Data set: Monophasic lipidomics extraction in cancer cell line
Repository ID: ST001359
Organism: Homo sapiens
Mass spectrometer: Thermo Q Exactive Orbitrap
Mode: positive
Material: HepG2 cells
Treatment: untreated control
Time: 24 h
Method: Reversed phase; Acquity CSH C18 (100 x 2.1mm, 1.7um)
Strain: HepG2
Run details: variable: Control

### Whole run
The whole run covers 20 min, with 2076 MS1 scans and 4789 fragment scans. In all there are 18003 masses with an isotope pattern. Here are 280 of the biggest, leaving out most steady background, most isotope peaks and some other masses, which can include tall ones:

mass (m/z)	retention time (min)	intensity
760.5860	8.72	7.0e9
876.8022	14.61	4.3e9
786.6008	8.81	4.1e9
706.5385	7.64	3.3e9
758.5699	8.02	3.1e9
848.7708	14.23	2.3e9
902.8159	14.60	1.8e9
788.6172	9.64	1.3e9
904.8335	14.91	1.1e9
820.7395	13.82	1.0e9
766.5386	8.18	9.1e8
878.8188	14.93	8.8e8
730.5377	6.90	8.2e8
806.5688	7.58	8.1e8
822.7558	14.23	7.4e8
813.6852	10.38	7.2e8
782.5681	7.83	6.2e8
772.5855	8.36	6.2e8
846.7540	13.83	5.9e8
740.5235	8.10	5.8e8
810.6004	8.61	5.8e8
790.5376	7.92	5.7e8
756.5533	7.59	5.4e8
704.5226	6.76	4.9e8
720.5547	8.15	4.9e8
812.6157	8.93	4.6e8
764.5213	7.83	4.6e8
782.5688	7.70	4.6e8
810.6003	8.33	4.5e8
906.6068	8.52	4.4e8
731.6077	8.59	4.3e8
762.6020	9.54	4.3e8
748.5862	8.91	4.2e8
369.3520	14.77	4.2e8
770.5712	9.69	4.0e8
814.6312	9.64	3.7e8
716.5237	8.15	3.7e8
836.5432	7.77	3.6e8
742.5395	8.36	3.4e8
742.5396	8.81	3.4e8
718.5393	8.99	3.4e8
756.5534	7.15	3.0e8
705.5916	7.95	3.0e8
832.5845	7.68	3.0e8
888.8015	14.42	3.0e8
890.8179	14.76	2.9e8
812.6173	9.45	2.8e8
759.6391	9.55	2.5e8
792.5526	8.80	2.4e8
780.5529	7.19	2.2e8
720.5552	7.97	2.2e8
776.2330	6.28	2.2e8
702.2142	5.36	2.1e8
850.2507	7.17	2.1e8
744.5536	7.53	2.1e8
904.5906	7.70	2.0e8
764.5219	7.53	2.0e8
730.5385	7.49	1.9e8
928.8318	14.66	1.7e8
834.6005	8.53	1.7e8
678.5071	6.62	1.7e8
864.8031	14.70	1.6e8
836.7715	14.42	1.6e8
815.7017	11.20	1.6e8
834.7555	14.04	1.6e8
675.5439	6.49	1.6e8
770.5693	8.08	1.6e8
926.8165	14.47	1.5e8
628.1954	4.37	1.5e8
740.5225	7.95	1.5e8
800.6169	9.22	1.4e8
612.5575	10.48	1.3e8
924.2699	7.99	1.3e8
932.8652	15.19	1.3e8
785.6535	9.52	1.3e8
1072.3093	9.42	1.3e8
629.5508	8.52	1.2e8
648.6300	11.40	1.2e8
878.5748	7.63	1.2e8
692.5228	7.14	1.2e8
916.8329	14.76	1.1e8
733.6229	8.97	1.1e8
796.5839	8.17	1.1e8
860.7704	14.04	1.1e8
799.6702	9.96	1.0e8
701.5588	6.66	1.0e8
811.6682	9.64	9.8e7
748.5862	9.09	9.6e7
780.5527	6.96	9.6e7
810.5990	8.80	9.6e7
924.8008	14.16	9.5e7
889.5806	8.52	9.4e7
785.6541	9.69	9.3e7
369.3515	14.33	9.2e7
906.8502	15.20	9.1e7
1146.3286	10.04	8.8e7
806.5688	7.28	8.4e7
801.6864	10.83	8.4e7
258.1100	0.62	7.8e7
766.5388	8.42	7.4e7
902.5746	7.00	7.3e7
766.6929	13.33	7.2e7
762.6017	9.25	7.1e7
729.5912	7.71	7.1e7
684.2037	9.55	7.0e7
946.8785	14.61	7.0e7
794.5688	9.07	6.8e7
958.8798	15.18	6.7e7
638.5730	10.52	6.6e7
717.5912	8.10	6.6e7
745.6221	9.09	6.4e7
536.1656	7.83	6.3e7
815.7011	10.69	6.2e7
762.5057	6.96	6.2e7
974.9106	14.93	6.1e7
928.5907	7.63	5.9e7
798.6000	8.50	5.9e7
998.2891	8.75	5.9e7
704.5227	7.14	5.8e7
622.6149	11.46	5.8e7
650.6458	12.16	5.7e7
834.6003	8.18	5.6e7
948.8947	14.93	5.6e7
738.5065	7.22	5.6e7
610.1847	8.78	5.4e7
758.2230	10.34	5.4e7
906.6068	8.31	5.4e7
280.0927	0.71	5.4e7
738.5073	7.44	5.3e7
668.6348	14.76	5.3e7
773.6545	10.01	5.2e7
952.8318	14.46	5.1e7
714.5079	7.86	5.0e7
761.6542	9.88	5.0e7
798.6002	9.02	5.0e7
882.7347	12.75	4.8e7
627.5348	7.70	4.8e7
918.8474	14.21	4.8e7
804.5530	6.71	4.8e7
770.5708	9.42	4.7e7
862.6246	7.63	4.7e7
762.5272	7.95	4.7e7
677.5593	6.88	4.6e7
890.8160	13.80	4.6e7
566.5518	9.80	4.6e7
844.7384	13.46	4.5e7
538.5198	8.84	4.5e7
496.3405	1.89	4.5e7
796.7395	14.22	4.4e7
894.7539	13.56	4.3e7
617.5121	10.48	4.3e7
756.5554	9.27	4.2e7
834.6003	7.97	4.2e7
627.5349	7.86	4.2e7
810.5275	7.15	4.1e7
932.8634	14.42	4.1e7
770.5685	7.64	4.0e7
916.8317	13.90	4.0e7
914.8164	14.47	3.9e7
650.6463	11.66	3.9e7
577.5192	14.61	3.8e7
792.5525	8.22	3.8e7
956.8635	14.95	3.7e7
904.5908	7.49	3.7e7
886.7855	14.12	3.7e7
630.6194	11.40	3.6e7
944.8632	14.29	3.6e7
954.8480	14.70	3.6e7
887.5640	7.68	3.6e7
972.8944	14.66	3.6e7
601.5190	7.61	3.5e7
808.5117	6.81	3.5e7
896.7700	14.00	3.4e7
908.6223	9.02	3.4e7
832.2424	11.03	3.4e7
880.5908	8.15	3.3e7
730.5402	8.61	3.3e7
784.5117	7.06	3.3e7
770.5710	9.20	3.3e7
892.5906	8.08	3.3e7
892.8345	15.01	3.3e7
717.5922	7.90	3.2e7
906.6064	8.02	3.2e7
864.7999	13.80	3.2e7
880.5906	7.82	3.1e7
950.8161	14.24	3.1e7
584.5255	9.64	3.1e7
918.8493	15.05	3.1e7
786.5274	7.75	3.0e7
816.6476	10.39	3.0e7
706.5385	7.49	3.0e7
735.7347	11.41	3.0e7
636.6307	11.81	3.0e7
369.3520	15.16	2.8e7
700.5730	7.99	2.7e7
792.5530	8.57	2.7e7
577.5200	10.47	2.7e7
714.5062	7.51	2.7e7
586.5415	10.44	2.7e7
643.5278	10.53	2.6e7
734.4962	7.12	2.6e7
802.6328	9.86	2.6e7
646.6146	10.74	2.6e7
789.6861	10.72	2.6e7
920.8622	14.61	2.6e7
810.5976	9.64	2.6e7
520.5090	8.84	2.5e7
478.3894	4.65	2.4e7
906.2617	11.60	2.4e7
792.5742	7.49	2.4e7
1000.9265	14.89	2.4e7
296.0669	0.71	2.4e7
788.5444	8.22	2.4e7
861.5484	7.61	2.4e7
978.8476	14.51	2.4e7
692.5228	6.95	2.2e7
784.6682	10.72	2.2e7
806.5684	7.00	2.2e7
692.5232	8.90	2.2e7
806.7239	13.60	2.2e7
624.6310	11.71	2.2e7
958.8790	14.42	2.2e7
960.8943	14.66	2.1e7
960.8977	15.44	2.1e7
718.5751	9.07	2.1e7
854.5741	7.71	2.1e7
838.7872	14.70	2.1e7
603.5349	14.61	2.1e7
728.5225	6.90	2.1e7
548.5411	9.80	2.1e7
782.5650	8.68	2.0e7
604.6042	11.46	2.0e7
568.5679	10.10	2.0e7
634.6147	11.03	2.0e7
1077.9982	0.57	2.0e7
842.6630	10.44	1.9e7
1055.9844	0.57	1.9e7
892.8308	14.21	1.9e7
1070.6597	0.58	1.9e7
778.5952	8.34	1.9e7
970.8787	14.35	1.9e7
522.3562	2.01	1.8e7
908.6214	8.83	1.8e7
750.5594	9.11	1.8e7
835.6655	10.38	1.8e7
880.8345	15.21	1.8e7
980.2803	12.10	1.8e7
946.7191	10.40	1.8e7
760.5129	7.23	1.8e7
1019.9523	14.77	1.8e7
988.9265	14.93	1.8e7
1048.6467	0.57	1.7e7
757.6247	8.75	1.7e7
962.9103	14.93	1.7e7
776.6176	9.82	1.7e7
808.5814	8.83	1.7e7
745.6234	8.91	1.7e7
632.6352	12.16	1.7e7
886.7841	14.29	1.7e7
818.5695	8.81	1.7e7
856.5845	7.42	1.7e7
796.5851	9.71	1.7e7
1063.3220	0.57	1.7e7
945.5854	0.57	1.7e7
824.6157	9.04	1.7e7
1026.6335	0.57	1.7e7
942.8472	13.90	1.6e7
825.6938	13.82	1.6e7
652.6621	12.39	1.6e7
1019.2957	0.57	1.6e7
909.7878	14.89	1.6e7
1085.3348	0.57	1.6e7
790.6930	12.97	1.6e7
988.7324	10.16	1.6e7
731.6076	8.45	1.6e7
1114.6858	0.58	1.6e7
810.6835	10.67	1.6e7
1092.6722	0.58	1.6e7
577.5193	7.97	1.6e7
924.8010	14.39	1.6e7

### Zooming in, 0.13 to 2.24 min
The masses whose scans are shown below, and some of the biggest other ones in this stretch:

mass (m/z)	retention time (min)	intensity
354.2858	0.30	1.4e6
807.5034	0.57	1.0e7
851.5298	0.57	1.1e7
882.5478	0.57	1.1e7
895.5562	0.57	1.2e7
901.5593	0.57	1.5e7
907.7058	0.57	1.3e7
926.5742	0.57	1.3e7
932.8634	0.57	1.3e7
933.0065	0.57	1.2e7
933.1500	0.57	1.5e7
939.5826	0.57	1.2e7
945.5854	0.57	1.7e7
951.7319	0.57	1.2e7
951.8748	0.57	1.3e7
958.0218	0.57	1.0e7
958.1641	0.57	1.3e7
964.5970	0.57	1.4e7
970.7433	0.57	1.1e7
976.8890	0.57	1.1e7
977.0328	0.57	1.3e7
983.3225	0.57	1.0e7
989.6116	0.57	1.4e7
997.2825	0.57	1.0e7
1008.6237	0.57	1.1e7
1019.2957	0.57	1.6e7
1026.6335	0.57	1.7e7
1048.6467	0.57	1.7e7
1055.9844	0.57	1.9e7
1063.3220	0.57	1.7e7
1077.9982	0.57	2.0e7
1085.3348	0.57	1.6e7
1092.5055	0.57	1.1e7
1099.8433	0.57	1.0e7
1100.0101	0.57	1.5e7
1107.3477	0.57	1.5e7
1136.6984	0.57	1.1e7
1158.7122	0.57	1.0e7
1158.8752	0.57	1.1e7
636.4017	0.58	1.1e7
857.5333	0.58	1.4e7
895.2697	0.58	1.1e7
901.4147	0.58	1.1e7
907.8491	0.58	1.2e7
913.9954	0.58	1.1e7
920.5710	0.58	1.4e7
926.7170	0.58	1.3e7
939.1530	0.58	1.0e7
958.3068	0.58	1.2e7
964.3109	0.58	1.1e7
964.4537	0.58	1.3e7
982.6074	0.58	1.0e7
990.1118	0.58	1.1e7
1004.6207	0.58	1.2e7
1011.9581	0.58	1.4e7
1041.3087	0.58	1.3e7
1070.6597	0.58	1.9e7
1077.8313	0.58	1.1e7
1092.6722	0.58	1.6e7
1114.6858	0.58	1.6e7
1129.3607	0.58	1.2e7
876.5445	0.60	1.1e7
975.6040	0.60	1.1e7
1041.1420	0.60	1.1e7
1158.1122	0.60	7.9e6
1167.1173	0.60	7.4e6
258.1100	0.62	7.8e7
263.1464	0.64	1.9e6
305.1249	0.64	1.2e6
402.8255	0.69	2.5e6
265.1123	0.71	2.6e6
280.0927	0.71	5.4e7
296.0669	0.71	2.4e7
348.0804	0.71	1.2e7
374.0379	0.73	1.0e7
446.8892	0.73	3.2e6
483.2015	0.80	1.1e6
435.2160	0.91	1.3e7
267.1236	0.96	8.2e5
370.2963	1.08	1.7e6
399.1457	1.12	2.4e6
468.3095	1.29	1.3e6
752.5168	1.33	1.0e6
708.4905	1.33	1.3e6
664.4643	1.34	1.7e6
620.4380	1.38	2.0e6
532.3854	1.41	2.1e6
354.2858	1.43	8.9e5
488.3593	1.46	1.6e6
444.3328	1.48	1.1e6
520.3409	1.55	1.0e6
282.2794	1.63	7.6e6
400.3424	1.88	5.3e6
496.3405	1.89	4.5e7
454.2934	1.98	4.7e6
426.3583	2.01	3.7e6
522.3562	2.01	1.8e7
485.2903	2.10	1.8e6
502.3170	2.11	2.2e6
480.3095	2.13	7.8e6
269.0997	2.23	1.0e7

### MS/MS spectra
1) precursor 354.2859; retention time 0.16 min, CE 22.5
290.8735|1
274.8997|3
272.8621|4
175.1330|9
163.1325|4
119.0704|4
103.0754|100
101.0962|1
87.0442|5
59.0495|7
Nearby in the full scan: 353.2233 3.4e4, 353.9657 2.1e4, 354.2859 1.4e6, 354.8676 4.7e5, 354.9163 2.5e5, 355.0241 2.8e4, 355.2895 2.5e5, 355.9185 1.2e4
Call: C17H40NO6+; most likely C17H36O6 as [M+NH4]+. No structure assigned. (p = 0.93). Class: Organooxygen compounds.
Structure candidates for C17H36O6 [M+NH4]+, most likely first:
- CCCCOCCOCCOCOCCOCCOCCCC (0.24)
- not listed (0.76)
Peak assignments:
- m/z 175.1330 C9H19O3+
- m/z 163.1325 C8H19O3+
- m/z 119.0704 C5H11O3+
- m/z 103.0754 C5H11O2+
- m/z 87.0442 C4H7O2+
- m/z 59.0495 C3H7O+

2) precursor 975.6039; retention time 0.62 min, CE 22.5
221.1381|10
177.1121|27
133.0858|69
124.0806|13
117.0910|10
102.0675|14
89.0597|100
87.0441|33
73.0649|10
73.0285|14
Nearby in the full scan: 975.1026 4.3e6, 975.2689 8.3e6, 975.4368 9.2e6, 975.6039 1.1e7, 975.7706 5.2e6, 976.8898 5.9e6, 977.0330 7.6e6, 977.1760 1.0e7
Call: Fragments with one fitting formula: 89.0597 C4H9O2+, 87.0441 C4H7O2+, 73.0285 C3H5O2+. Often a marker: 89.0597 (polyethylene glycol unit); isomers are possible. The spectrum may be mixed.

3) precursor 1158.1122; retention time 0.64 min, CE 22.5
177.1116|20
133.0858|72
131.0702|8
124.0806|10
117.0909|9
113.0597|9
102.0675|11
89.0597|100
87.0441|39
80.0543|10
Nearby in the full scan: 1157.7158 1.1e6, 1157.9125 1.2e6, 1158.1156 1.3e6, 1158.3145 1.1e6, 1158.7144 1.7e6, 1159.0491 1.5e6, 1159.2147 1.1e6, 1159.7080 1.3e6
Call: Fragments with one fitting formula: 89.0597 C4H9O2+, 87.0441 C4H7O2+. Often a marker: 89.0597 (polyethylene glycol unit); isomers are possible. The spectrum may be mixed.

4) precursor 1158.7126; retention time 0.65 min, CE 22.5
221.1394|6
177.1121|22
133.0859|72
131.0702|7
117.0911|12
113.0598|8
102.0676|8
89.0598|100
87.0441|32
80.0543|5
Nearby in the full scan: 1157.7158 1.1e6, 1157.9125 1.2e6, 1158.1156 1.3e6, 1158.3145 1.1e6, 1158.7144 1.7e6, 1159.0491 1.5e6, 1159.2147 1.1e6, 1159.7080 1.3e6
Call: Reads as multiply charged ion. Another ion of the same compound would help confirm this. (p = 0.90) The spectrum may be mixed.

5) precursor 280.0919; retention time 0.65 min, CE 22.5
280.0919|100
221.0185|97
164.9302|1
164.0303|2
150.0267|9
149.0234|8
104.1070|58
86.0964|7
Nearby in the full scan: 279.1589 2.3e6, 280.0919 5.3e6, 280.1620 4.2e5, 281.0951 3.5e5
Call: Best structure, with high confidence: Glycero-3-phosphocholine, C[N+](C)(C)CCOP(=O)([O-])OCC(O)CO (C8H20NO6P, [M+Na]+). (p = 0.97). Class: Glycerophospholipids.
Structure candidates for C8H20NO6P [M+Na]+, most likely first:
- Glycero-3-phosphocholine, C[N+](C)(C)CCOP(=O)([O-])OCC(O)CO (0.97)
- not listed (0.03)
Peak assignments:
- m/z 280.0919 C8H20NNaO6P+ (precursor)
- m/z 221.0185 C5H11NaO6P+ from *CCOP(=O)([O-])OCC(O)CO
- m/z 104.1070 C5H14NO+ choline
- m/z 86.0964 C5H12N+

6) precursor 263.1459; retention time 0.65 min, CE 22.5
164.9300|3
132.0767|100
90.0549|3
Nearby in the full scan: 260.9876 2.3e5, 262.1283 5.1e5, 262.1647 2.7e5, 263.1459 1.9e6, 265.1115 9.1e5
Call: The ion is C8H19N6O4+. (p = 1.00). Class: Carboxylic acids and derivatives.
Peak assignments:
- m/z 132.0767 C4H10N3O2+

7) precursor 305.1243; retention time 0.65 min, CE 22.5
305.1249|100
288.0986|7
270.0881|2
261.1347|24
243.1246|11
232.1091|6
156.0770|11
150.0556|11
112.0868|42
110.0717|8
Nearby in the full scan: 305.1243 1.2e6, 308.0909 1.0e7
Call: C14H17N4O4+; most likely C14H16N4O4 as [M+H]+. No structure assigned. (p = 0.80). Class: Carboxylic acids and derivatives.
Structure candidates for C14H16N4O4 [M+H]+, most likely first:
- Histamine-betaxanthin, O=C(O)C1=CC(=CC=NCCc2cnc[nH]2)CC(C(=O)O)N1 (0.28)
- Cc1ncc(CO)c(C2NC(C(=O)O)Cc3[nH]cnc32)c1O (0.07)
- Cc1ncc(CO)c(C=NC(Cc2cnc[nH]2)C(=O)O)c1O (0.06)
- not listed (0.59)
Peak assignments:
- m/z 305.1249 C14H17N4O4+ (precursor)
- m/z 288.0986 C14H14N3O4+
- m/z 270.0881 C14H12N3O3+
- m/z 261.1347 C13H17N4O2+
- m/z 243.1246 C13H15N4O+
- m/z 232.1091 C12H14N3O2+
- m/z 156.0770 C6H10N3O2+
- m/z 150.0556 C8H8NO2+
- m/z 112.0868 C5H10N3+
- m/z 110.0717 C5H8N3+

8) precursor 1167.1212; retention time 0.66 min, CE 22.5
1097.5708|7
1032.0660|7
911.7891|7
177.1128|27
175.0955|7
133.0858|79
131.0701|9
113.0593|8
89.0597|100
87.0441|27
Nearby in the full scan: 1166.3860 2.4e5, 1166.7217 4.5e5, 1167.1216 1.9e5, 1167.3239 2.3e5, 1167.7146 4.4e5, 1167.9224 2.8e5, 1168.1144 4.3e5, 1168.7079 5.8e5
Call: Fragments with one fitting formula: 89.0597 C4H9O2+, 87.0441 C4H7O2+. Often a marker: 89.0597 (polyethylene glycol unit); isomers are possible. The spectrum may be mixed.

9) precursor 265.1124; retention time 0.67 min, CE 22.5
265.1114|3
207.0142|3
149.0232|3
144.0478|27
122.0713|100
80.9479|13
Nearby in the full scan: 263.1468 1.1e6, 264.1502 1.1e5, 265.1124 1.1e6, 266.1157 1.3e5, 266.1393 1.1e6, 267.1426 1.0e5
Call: The ion is C12H17N4OS+. (p = 1.00). Class: Diazines.
Peak assignments:
- m/z 265.1114 C12H17N4OS+ (precursor)
- m/z 144.0478 C6H10NOS+
- m/z 122.0713 C6H8N3+

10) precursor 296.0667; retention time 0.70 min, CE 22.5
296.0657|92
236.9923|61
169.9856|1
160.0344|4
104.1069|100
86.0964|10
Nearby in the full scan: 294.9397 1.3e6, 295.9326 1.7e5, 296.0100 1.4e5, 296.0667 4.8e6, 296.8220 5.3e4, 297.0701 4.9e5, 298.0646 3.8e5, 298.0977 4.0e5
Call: Appears at about the same time as scan 5, and together they fit one molecule, C8H20NO6P, as [M+Na]+ there and [M+K]+ here. Best structure, with high confidence: Glycero-3-phosphocholine, C[N+](C)(C)CCOP(=O)([O-])OCC(O)CO (C8H20NO6P, [M+K]+). (p = 0.95). Class: Glycerophospholipids.
Structure candidates for C8H20NO6P [M+K]+, most likely first:
- Glycero-3-phosphocholine, C[N+](C)(C)CCOP(=O)([O-])OCC(O)CO (0.95)
- not listed (0.05)
Peak assignments:
- m/z 296.0657 C8H20KNO6P+ (precursor)
- m/z 236.9923 C5H11KO6P+ from *CCOP(=O)([O-])OCC(O)CO
- m/z 104.1069 C5H14NO+ choline
- m/z 86.0964 C5H12N+

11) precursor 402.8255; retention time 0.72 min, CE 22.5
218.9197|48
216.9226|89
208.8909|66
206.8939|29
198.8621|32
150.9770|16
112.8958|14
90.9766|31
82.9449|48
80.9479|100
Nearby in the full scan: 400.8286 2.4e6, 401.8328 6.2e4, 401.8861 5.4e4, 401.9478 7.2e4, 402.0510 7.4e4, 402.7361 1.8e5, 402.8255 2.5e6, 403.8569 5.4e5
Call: Reads as inorganic or metal-containing ion. (p = 0.80)

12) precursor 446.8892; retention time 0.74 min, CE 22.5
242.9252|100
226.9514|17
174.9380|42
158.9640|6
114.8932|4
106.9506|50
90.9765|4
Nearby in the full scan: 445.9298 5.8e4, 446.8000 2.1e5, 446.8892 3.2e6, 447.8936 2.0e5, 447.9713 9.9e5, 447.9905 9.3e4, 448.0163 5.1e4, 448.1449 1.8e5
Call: Reads as inorganic or metal-containing ion. (p = 0.80)

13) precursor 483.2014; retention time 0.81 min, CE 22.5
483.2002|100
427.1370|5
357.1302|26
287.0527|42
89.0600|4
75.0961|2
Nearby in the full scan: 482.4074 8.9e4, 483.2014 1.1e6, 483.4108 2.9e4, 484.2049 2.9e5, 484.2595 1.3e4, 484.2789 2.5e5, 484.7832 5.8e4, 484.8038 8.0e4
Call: Precursor loses C4H8 to 427.1370. Fragments with one fitting formula: 89.0600 C4H9O2+. Tentative formulas, best first: C20H36O11P+, score 0.26.

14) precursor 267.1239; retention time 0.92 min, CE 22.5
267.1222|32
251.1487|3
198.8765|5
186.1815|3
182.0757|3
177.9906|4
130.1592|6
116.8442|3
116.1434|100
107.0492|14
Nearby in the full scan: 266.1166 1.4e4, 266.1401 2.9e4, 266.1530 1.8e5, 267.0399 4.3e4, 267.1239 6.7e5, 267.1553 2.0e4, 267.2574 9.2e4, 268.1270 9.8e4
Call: Unknown.

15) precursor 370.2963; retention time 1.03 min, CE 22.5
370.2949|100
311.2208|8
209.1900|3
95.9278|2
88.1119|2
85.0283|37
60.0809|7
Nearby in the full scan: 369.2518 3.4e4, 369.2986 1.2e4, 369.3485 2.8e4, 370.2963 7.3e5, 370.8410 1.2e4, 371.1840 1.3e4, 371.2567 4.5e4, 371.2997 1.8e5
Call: Fragments are those of a acylcarnitine. Mass fits CAR 14:1, C21H39NO4, as [M+H]+. The chain is known only by its carbons and double bonds.
Peak assignments:
- m/z 370.2949 C21H40NO4+ (precursor)
- m/z 311.2208 C18H31O4+
- m/z 209.1900 C14H25O+
- m/z 88.1119 C5H14N+
- m/z 85.0283 C4H5O2+
- m/z 60.0809 C3H10N+

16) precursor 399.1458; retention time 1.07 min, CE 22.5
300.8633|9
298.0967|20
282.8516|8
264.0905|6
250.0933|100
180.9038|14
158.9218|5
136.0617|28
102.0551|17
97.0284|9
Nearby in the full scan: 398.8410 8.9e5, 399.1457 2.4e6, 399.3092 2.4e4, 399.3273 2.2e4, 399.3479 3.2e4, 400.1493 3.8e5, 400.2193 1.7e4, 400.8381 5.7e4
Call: [M]+ of S-adenosyl-L-methionine (C15H23N6O5S); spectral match. C(=O)(O)C(N)CC[S+](C)CC1OC(n2cnc3c(N)ncnc32)C(O)C1O. (Nucleosides, nucleotides, and analogues > 5-deoxyribonucleosides).
Peak assignments:
- m/z 298.0967 C11H16N5O3S+
- m/z 250.0933 C10H12N5O3+ from *CC1OC(n2cnc3c(N)ncnc32)C(O)C1O
- m/z 136.0617 C5H6N5+ protonated adenine
- m/z 102.0551 C4H8NO2+ from *CCC(N)C(=O)O
- m/z 97.0284 C5H5O2+

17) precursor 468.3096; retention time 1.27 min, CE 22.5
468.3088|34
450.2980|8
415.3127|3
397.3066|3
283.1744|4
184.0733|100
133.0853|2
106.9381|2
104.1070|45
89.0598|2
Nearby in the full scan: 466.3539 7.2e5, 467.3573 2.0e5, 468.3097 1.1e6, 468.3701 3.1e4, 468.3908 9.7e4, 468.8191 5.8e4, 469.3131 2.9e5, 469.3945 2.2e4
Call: lysophosphatidylcholine; LPC 14:0; C22H46NO7P; [M+H]+. Branching and the place of the chain on the backbone are not determined.
Peak assignments:
- m/z 468.3088 C22H47NO7P+ (precursor)
- m/z 450.2980 C22H45NO6P+
- m/z 184.0733 C5H15NO4P+
- m/z 104.1070 C5H14NO+

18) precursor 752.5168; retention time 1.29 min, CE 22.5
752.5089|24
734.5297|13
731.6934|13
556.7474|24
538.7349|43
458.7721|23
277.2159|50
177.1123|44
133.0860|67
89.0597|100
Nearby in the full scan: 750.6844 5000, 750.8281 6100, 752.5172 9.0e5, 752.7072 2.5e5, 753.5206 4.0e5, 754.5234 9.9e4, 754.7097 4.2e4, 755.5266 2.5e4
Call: Ion formula probably C38H74NO13+. (p = 0.56).
Peak assignments:
- m/z 752.5089 C38H74NO13+ (precursor)
- m/z 277.2159 C18H29O2+
- m/z 177.1123 C8H17O4+
- m/z 133.0860 C6H13O3+
- m/z 89.0597 C4H9O2+

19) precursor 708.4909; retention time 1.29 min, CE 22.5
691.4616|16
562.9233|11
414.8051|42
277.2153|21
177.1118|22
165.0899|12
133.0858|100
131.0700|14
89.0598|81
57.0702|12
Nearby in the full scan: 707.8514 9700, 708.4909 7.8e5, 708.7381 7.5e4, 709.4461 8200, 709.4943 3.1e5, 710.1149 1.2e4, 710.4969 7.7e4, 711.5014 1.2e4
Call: [M+NH4]+ of C36H66O12; best candidate, uncertain: Octoxynol-11, CC(C)(C)CC(C)(C)c1ccc(OCCOCCOCCOCCOCCOCCOCCOCCOCCOCCOCCO)cc1. (p = 0.58). Class: Benzene and substituted derivatives.
Structure candidates for C36H66O12 [M+NH4]+, most likely first:
- Octoxynol-11, CC(C)(C)CC(C)(C)c1ccc(OCCOCCOCCOCCOCCOCCOCCOCCOCCOCCOCCO)cc1 (0.58)
- not listed (0.42)
Peak assignments:
- m/z 691.4616 C36H67O12+
- m/z 277.2153 C18H29O2+
- m/z 177.1118 C8H17O4+
- m/z 133.0858 C6H13O3+
- m/z 131.0700 C6H11O3+
- m/z 89.0598 C4H9O2+
- m/z 57.0702 C4H9+

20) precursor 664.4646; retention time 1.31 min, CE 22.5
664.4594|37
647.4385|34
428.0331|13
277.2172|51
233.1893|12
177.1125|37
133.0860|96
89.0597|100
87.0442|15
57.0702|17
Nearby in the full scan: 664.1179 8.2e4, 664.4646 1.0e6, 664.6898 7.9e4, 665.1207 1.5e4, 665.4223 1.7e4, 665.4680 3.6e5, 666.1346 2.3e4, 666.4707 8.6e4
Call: C34H66NO11+; most likely C34H62O11 as [M+NH4]+. No structure assigned. (p = 0.96).
Structure candidates for C34H62O11 [M+NH4]+, most likely first:
- Oxtoxynol-10, CC(C)(C)CC(C)(C)c1ccc(OCCOCCOCCOCCOCCOCCOCCOCCOCCOCCO)cc1 (0.48)
- CCCCCCCCc1ccc(OCCOCCOCCOCCOCCOCCOCCOCCOCCOCCO)cc1 (0.10)
- not listed (0.42)
Peak assignments:
- m/z 664.4594 C34H66NO11+ (precursor)
- m/z 647.4385 C34H63O11+
- m/z 277.2172 C18H29O2+
- m/z 233.1893 C16H25O+
- m/z 177.1125 C8H17O4+
- m/z 133.0860 C6H13O3+
- m/z 89.0597 C4H9O2+
- m/z 87.0442 C4H7O2+
- m/z 57.0702 C4H9+

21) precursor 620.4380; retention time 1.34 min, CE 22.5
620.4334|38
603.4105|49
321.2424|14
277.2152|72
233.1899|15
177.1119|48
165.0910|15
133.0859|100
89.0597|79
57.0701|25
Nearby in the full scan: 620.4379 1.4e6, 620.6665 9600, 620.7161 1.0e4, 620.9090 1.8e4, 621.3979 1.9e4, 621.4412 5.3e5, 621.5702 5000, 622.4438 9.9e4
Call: Level 3: related to the [M+NH4]+ ion of Nonoxynol-9, CCCCCCCCCc1ccc(OCCOCCOCCOCCOCCOCCOCCOCCOCCO)cc1, with -CH2 (-14.0157 Da). Ion C32H62NO10+, neutral C32H58O10. Reads as one CH2 fewer (demethylated form or lower homolog). The link is tentative.
Peak assignments:
- m/z 620.4334 C32H62NO10+ (precursor)
- m/z 603.4105 C32H59O10+
- m/z 321.2424 C20H33O3+
- m/z 277.2152 C18H29O2+
- m/z 233.1899 C16H25O+
- m/z 177.1119 C8H17O4+
- m/z 165.0910 C10H13O2+
- m/z 133.0859 C6H13O3+
- m/z 89.0597 C4H9O2+
- m/z 57.0701 C4H9+

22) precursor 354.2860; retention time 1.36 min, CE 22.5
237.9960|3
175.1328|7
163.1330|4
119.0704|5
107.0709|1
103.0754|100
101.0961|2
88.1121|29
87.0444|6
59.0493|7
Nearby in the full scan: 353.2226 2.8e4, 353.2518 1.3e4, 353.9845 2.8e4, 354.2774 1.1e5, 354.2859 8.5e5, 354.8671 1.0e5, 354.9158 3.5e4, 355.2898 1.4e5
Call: The ion is C17H40NO6+. (p = 0.99). Class: Organooxygen compounds.
Peak assignments:
- m/z 175.1328 C9H19O3+
- m/z 163.1330 C8H19O3+
- m/z 119.0704 C5H11O3+
- m/z 103.0754 C5H11O2+
- m/z 87.0444 C4H7O2+
- m/z 59.0493 C3H7O+

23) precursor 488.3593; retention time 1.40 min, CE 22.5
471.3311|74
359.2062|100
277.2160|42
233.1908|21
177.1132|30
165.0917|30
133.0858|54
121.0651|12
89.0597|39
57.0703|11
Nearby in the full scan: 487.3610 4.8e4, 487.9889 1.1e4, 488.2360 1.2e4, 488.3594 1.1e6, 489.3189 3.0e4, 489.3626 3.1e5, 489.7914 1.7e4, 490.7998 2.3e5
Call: [M+NH4]+ of C26H46O7, probably CC(C)(C)CC(C)(C)c1ccc(OCCOCCOCCOCCOCCOCCO)cc1. (p = 0.76).
Structure candidates for C26H46O7 [M+NH4]+, most likely first:
- CC(C)(C)CC(C)(C)c1ccc(OCCOCCOCCOCCOCCOCCO)cc1 (0.76)
- not listed (0.24)
Peak assignments:
- m/z 471.3311 C26H47O7+
- m/z 359.2062 C18H31O7+ from *c1ccc(OCCOCCOCCOCCOCCOCCO)cc1
- m/z 233.1908 C16H25O+ from *CCOc1ccc(C(C)(C)CC(C)(C)C)cc1
- m/z 165.0917 C10H13O2+
- m/z 121.0651 C8H9O+
- m/z 57.0703 C4H9+ from *C(C)(C)C

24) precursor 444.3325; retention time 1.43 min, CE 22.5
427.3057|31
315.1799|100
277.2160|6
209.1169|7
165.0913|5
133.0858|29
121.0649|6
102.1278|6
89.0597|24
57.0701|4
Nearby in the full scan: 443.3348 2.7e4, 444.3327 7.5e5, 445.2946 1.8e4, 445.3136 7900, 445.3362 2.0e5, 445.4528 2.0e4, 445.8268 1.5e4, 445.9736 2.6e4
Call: The ion is C24H46NO6+. (p = 1.00). Class: Benzene and substituted derivatives.
Peak assignments:
- m/z 427.3057 C24H43O6+
- m/z 315.1799 C16H27O6+
- m/z 209.1169 C12H17O3+
- m/z 165.0913 C10H13O2+
- m/z 121.0649 C8H9O+
- m/z 57.0701 C4H9+

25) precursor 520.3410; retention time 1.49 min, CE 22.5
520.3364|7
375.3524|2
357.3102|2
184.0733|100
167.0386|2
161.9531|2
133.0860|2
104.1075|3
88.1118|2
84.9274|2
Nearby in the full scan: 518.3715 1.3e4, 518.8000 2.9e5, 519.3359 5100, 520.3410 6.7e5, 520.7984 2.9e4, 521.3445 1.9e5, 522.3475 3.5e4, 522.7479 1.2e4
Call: [M+H]+ of LPC 18:2, C26H50NO7P (rule-based lipid annotation). Double-bond position and branching are not determined.
Peak assignments:
- m/z 520.3364 C26H51NO7P+ (precursor)
- m/z 184.0733 C5H15NO4P+

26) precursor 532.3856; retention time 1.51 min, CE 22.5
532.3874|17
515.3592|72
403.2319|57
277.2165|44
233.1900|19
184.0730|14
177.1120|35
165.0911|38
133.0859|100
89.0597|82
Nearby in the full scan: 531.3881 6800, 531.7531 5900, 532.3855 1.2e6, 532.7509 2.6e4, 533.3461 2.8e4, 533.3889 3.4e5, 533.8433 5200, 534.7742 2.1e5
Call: [M+NH4]+ of C28H50O8, probably CC(C)(C)CC(C)(C)c1ccc(OCCOCCOCCOCCOCCOCCOCCO)cc1. (p = 0.76). Class: Benzene and substituted derivatives.
Structure candidates for C28H50O8 [M+NH4]+, most likely first:
- CC(C)(C)CC(C)(C)c1ccc(OCCOCCOCCOCCOCCOCCOCCO)cc1 (0.76)
- not listed (0.24)
Peak assignments:
- m/z 532.3874 C28H54NO8+ (precursor)
- m/z 515.3592 C28H51O8+
- m/z 403.2319 C20H35O8+ from *c1ccc(OCCOCCOCCOCCOCCOCCOCCO)cc1
- m/z 277.2165 C18H29O2+ from *CCOCCOc1ccc(C(C)(C)CC(C)(C)C)cc1
- m/z 233.1900 C16H25O+ from *CCOc1ccc(C(C)(C)CC(C)(C)C)cc1
- m/z 165.0911 C10H13O2+

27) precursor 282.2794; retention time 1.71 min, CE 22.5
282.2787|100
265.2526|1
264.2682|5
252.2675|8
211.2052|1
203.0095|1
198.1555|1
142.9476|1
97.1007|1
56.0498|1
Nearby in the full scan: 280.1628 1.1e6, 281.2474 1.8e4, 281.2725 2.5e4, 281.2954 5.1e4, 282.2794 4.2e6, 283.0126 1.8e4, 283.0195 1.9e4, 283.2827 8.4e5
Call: The ion is C18H36NO+. (p = 1.00).
Peak assignments:
- m/z 282.2787 C18H36NO+ (precursor)
- m/z 265.2526 C18H33O+
- m/z 264.2682 C18H34N+
- m/z 252.2675 C17H34N+
- m/z 211.2052 C14H27O+
- m/z 97.1007 C7H13+
- m/z 56.0498 C3H6N+

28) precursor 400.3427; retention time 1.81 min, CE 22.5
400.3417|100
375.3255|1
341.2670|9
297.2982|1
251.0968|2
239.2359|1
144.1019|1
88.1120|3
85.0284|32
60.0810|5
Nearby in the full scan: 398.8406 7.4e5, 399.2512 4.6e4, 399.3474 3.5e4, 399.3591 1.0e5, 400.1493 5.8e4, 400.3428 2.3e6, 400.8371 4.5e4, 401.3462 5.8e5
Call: The ion is C23H46NO4+. (p = 1.00).
Peak assignments:
- m/z 400.3417 C23H46NO4+ (precursor)
- m/z 341.2670 C20H37O4+
- m/z 88.1120 C5H14N+
- m/z 85.0284 C4H5O2+
- m/z 60.0810 C3H10N+

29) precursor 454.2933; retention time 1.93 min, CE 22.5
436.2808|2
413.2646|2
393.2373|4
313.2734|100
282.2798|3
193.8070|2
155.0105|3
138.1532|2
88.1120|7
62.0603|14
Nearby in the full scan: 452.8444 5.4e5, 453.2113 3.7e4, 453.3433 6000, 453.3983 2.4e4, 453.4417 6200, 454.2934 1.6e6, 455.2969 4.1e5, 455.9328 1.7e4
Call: Level 3: LPE 16:0 | C21H44NO7P | [M+H]+.
Peak assignments:
- m/z 313.2734 C19H37O3+
- m/z 88.1120 C5H14N+
- m/z 62.0603 C2H8NO+

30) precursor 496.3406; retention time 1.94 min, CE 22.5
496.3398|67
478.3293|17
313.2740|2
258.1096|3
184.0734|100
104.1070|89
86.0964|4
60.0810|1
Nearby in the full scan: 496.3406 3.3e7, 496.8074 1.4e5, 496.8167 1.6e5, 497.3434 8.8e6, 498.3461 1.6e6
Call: LPC 16:0, C24H50NO7P, [M+H]+; lysophosphatidylcholine by its class-specific fragments. The spectrum gives chain length, not branching or attachment site.
Peak assignments:
- m/z 496.3398 C24H51NO7P+ (precursor)
- m/z 478.3293 C24H49NO6P+
- m/z 184.0734 C5H15NO4P+
- m/z 104.1070 C5H14NO+
- m/z 86.0964 C5H12N+

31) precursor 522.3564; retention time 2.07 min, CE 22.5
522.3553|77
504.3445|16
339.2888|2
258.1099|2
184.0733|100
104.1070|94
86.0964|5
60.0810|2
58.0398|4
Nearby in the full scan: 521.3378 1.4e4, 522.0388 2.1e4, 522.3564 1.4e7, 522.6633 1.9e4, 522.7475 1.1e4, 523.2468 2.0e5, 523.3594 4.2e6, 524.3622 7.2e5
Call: Level 3: LPC 18:1 | C26H52NO7P | [M+H]+. The chain is known only by its carbons and double bonds.
Peak assignments:
- m/z 522.3553 C26H53NO7P+ (precursor)
- m/z 504.3445 C26H51NO6P+
- m/z 184.0733 C5H15NO4P+
- m/z 104.1070 C5H14NO+
- m/z 86.0964 C5H12N+

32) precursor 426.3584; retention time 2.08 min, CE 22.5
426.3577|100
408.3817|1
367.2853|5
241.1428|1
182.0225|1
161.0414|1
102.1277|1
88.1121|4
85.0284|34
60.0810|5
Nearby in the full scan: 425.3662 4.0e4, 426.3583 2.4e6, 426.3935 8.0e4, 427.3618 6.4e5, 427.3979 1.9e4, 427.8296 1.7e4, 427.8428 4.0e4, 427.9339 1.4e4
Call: Fragments are those of a acylcarnitine. Mass fits CAR 18:1, C25H47NO4, as [M+H]+.
Peak assignments:
- m/z 426.3577 C25H48NO4+ (precursor)
- m/z 367.2853 C22H39O4+
- m/z 88.1121 C5H14N+
- m/z 85.0284 C4H5O2+
- m/z 60.0810 C3H10N+

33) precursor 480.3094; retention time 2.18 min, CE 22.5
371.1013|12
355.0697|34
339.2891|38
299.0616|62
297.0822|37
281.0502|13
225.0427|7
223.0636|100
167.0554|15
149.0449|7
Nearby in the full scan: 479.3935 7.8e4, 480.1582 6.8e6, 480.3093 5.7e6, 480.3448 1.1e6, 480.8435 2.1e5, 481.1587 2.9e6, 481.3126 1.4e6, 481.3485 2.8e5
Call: Precursor loses C2H8NO4P to 339.2891. The spectrum may be mixed.

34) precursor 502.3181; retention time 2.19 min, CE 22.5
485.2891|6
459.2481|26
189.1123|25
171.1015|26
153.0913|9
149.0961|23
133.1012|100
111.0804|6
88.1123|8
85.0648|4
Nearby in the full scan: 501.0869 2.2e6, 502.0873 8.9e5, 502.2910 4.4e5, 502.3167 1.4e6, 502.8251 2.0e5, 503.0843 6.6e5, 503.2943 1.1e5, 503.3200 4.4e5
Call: The ion is C29H44NO6+. (p = 0.98).
Peak assignments:
- m/z 485.2891 C29H41O6+
- m/z 189.1123 C9H17O4+
- m/z 171.1015 C9H15O3+
- m/z 153.0913 C9H13O2+
- m/z 149.0961 C10H13O+
- m/z 133.1012 C10H13+
- m/z 111.0804 C7H11O+

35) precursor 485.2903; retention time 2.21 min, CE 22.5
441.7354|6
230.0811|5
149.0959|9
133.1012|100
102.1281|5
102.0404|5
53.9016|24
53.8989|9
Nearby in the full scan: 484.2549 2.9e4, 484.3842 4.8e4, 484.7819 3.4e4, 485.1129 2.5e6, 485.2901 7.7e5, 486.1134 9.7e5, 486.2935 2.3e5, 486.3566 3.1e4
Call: [M+H]+ of C29H40O6, probably CCCc1ccc(C2OC(C(O)CO)C3OC(c4ccc(CCC)cc4)OC(CCC)C3O2)cc1. (p = 0.79) The spectrum may be mixed.
Structure candidates for C29H40O6 [M+H]+, most likely first:
- CCCc1ccc(C2OC(C(O)CO)C3OC(c4ccc(CCC)cc4)OC(CCC)C3O2)cc1 (0.79)
- not listed (0.21)
Peak assignments:
- m/z 149.0959 C10H13O+
- m/z 133.1012 C10H13+

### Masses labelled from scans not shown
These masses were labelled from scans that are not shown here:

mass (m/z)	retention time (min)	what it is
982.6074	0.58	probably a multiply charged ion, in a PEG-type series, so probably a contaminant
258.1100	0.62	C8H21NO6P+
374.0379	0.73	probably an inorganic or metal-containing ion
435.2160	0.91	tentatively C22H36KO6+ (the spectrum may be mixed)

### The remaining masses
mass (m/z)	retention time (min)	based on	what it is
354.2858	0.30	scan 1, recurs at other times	probably C17H36O6 [M+NH4]+ (perhaps background, or a peak's tail)
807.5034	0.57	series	probably a PEG-type polymer or detergent, in a series with steps of C2H4O
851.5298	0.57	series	probably a PEG-type polymer or detergent, in a series with steps of C2H4O
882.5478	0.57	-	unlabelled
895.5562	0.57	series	probably a PEG-type polymer or detergent, in a series with steps of C2H4O
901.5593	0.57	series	probably a PEG-type polymer or detergent, in a series with steps of C2H4O
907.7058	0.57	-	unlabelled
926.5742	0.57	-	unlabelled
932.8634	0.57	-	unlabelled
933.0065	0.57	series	probably a PEG-type polymer or detergent, in a series with steps of C2H4O
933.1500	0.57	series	probably a PEG-type polymer or detergent, in a series with steps of C2H4O
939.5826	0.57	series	probably a PEG-type polymer or detergent, in a series with steps of C2H4O
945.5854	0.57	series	probably a PEG-type polymer or detergent, in a series with steps of C2H4O
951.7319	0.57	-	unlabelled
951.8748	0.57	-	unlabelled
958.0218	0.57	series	probably a PEG-type polymer or detergent, in a series with steps of C2H4O
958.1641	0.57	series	probably a PEG-type polymer or detergent, in a series with steps of C2H4O
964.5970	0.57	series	probably a PEG-type polymer or detergent, in a series with steps of C2H4O
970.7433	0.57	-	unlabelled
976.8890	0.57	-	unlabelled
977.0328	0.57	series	probably a PEG-type polymer or detergent, in a series with steps of C2H4O
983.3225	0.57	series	probably a PEG-type polymer or detergent, in a series with steps of C2H4O
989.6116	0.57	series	probably a PEG-type polymer or detergent, in a series with steps of C2H4O
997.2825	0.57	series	probably a PEG-type polymer or detergent, in a series with steps of C2H4O
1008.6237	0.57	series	probably a PEG-type polymer or detergent, in a series with steps of C2H4O
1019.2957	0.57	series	probably a PEG-type polymer or detergent, in a series with steps of C2H4O
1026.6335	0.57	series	probably a PEG-type polymer or detergent, in a series with steps of C2H4O
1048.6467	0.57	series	probably a PEG-type polymer or detergent, in a series with steps of C2H4O
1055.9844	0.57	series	probably a PEG-type polymer or detergent, in a series with steps of C2H4O
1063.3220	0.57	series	probably a PEG-type polymer or detergent, in a series with steps of C2H4O
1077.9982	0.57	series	probably a PEG-type polymer or detergent, in a series with steps of C2H4O
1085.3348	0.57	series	probably a PEG-type polymer or detergent, in a series with steps of C2H4O
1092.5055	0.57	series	probably a PEG-type polymer or detergent, in a series with steps of C2H4O
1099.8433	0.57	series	probably a PEG-type polymer or detergent, in a series with steps of C2H4O
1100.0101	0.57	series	probably a PEG-type polymer or detergent, in a series with steps of C2H4O
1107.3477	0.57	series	probably a PEG-type polymer or detergent, in a series with steps of C2H4O
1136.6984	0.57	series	probably a PEG-type polymer or detergent, in a series with steps of C2H4O
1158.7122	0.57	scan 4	probably a multiply charged ion, in a PEG-type series, so probably a contaminant
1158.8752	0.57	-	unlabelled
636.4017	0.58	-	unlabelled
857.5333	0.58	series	probably a PEG-type polymer or detergent, in a series with steps of C2H4O
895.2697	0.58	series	probably a PEG-type polymer or detergent, in a series with steps of C2H4O
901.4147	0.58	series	probably a PEG-type polymer or detergent, in a series with steps of C2H4O
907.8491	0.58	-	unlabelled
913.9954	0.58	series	probably a PEG-type polymer or detergent, in a series with steps of C2H4O
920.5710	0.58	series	probably a PEG-type polymer or detergent, in a series with steps of C2H4O
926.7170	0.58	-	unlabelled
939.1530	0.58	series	probably a PEG-type polymer or detergent, in a series with steps of C2H4O
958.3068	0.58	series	probably a PEG-type polymer or detergent, in a series with steps of C2H4O
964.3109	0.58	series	probably a PEG-type polymer or detergent, in a series with steps of C2H4O
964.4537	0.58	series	probably a PEG-type polymer or detergent, in a series with steps of C2H4O
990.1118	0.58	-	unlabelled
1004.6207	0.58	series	probably a PEG-type polymer or detergent, in a series with steps of C2H4O
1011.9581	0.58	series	probably a PEG-type polymer or detergent, in a series with steps of C2H4O
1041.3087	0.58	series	probably a PEG-type polymer or detergent, in a series with steps of C2H4O
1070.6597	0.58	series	probably a PEG-type polymer or detergent, in a series with steps of C2H4O
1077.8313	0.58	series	probably a PEG-type polymer or detergent, in a series with steps of C2H4O
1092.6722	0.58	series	probably a PEG-type polymer or detergent, in a series with steps of C2H4O
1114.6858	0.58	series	probably a PEG-type polymer or detergent, in a series with steps of C2H4O
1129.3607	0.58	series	probably a PEG-type polymer or detergent, in a series with steps of C2H4O
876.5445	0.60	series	probably a PEG-type polymer or detergent, in a series with steps of C2H4O
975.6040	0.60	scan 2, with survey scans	probably an isotope peak of 975.2695
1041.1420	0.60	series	probably a PEG-type polymer or detergent, in a series with steps of C2H4O
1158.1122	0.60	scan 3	unlabelled
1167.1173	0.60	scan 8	unlabelled
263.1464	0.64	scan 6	C8H19N6O4+
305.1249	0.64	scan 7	probably C14H16N4O4 [M+H]+
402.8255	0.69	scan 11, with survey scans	probably an isotope peak of 400.8286
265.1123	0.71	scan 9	C12H17N4OS+
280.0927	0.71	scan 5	Glycero-3-phosphocholine, C8H20NO6P [M+Na]+
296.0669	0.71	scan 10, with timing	probably [M+K]+ of the molecule that gives 280.0927 (Glycero-3-phosphocholine)
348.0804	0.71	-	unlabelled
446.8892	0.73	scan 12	probably an inorganic or metal-containing ion
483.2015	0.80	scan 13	unlabelled
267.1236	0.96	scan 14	unlabelled
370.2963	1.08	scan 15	CAR 14:1, C21H39NO4 [M+H]+
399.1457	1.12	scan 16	putatively S-adenosyl-L-methionine, C15H23N6O5S [M]+
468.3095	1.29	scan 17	LPC 14:0, C22H46NO7P [M+H]+
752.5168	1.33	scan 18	tentatively C38H74NO13+
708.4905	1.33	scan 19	tentatively Octoxynol-11, C36H66O12 [M+NH4]+, usually a lab contaminant
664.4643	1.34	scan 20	probably C34H62O11 [M+NH4]+
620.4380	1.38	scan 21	probably C32H58O10 [M+NH4]+
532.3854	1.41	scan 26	likely CC(C)(C)CC(C)(C)c1ccc(OCCOCCOCCOCCOCCOCCOCCO)cc1, C28H50O8 [M+NH4]+, usually a lab contaminant
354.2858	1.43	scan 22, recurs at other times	C17H40NO6+ (perhaps background, or a peak's tail)
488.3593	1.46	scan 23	likely CC(C)(C)CC(C)(C)c1ccc(OCCOCCOCCOCCOCCOCCO)cc1, C26H46O7 [M+NH4]+, usually a lab contaminant
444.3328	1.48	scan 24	C24H46NO6+
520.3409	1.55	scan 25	LPC 18:2, C26H50NO7P [M+H]+
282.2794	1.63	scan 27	C18H36NO+
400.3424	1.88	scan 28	C23H46NO4+
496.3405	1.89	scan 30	LPC 16:0, C24H50NO7P [M+H]+
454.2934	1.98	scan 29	LPE 16:0, C21H44NO7P [M+H]+
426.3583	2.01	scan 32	CAR 18:1, C25H47NO4 [M+H]+
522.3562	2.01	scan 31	LPC 18:1, C26H52NO7P [M+H]+
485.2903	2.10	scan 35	likely CCCc1ccc(C2OC(C(O)CO)C3OC(c4ccc(CCC)cc4)OC(CCC)C3O2)cc1, C29H40O6 [M+H]+ (the spectrum may be mixed)
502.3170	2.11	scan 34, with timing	probably [M+NH4]+ of the molecule that gives 485.2903 (C29H40O6)
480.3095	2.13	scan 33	unlabelled
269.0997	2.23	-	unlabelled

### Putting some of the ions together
- At 0.71 min, 2 masses probably come from one molecule, Glycero-3-phosphocholine (C8H20NO6P): 280.0927 [M+Na]+ and 296.0669 [M+K]+.
- At 2.10 min, 2 masses probably come from one molecule, likely CCCc1ccc(C2OC(C(O)CO)C3OC(c4ccc(CCC)cc4)OC(CCC)C3O2)cc1 (C29H40O6): 485.2903 [M+H]+ and 502.3170 [M+NH4]+.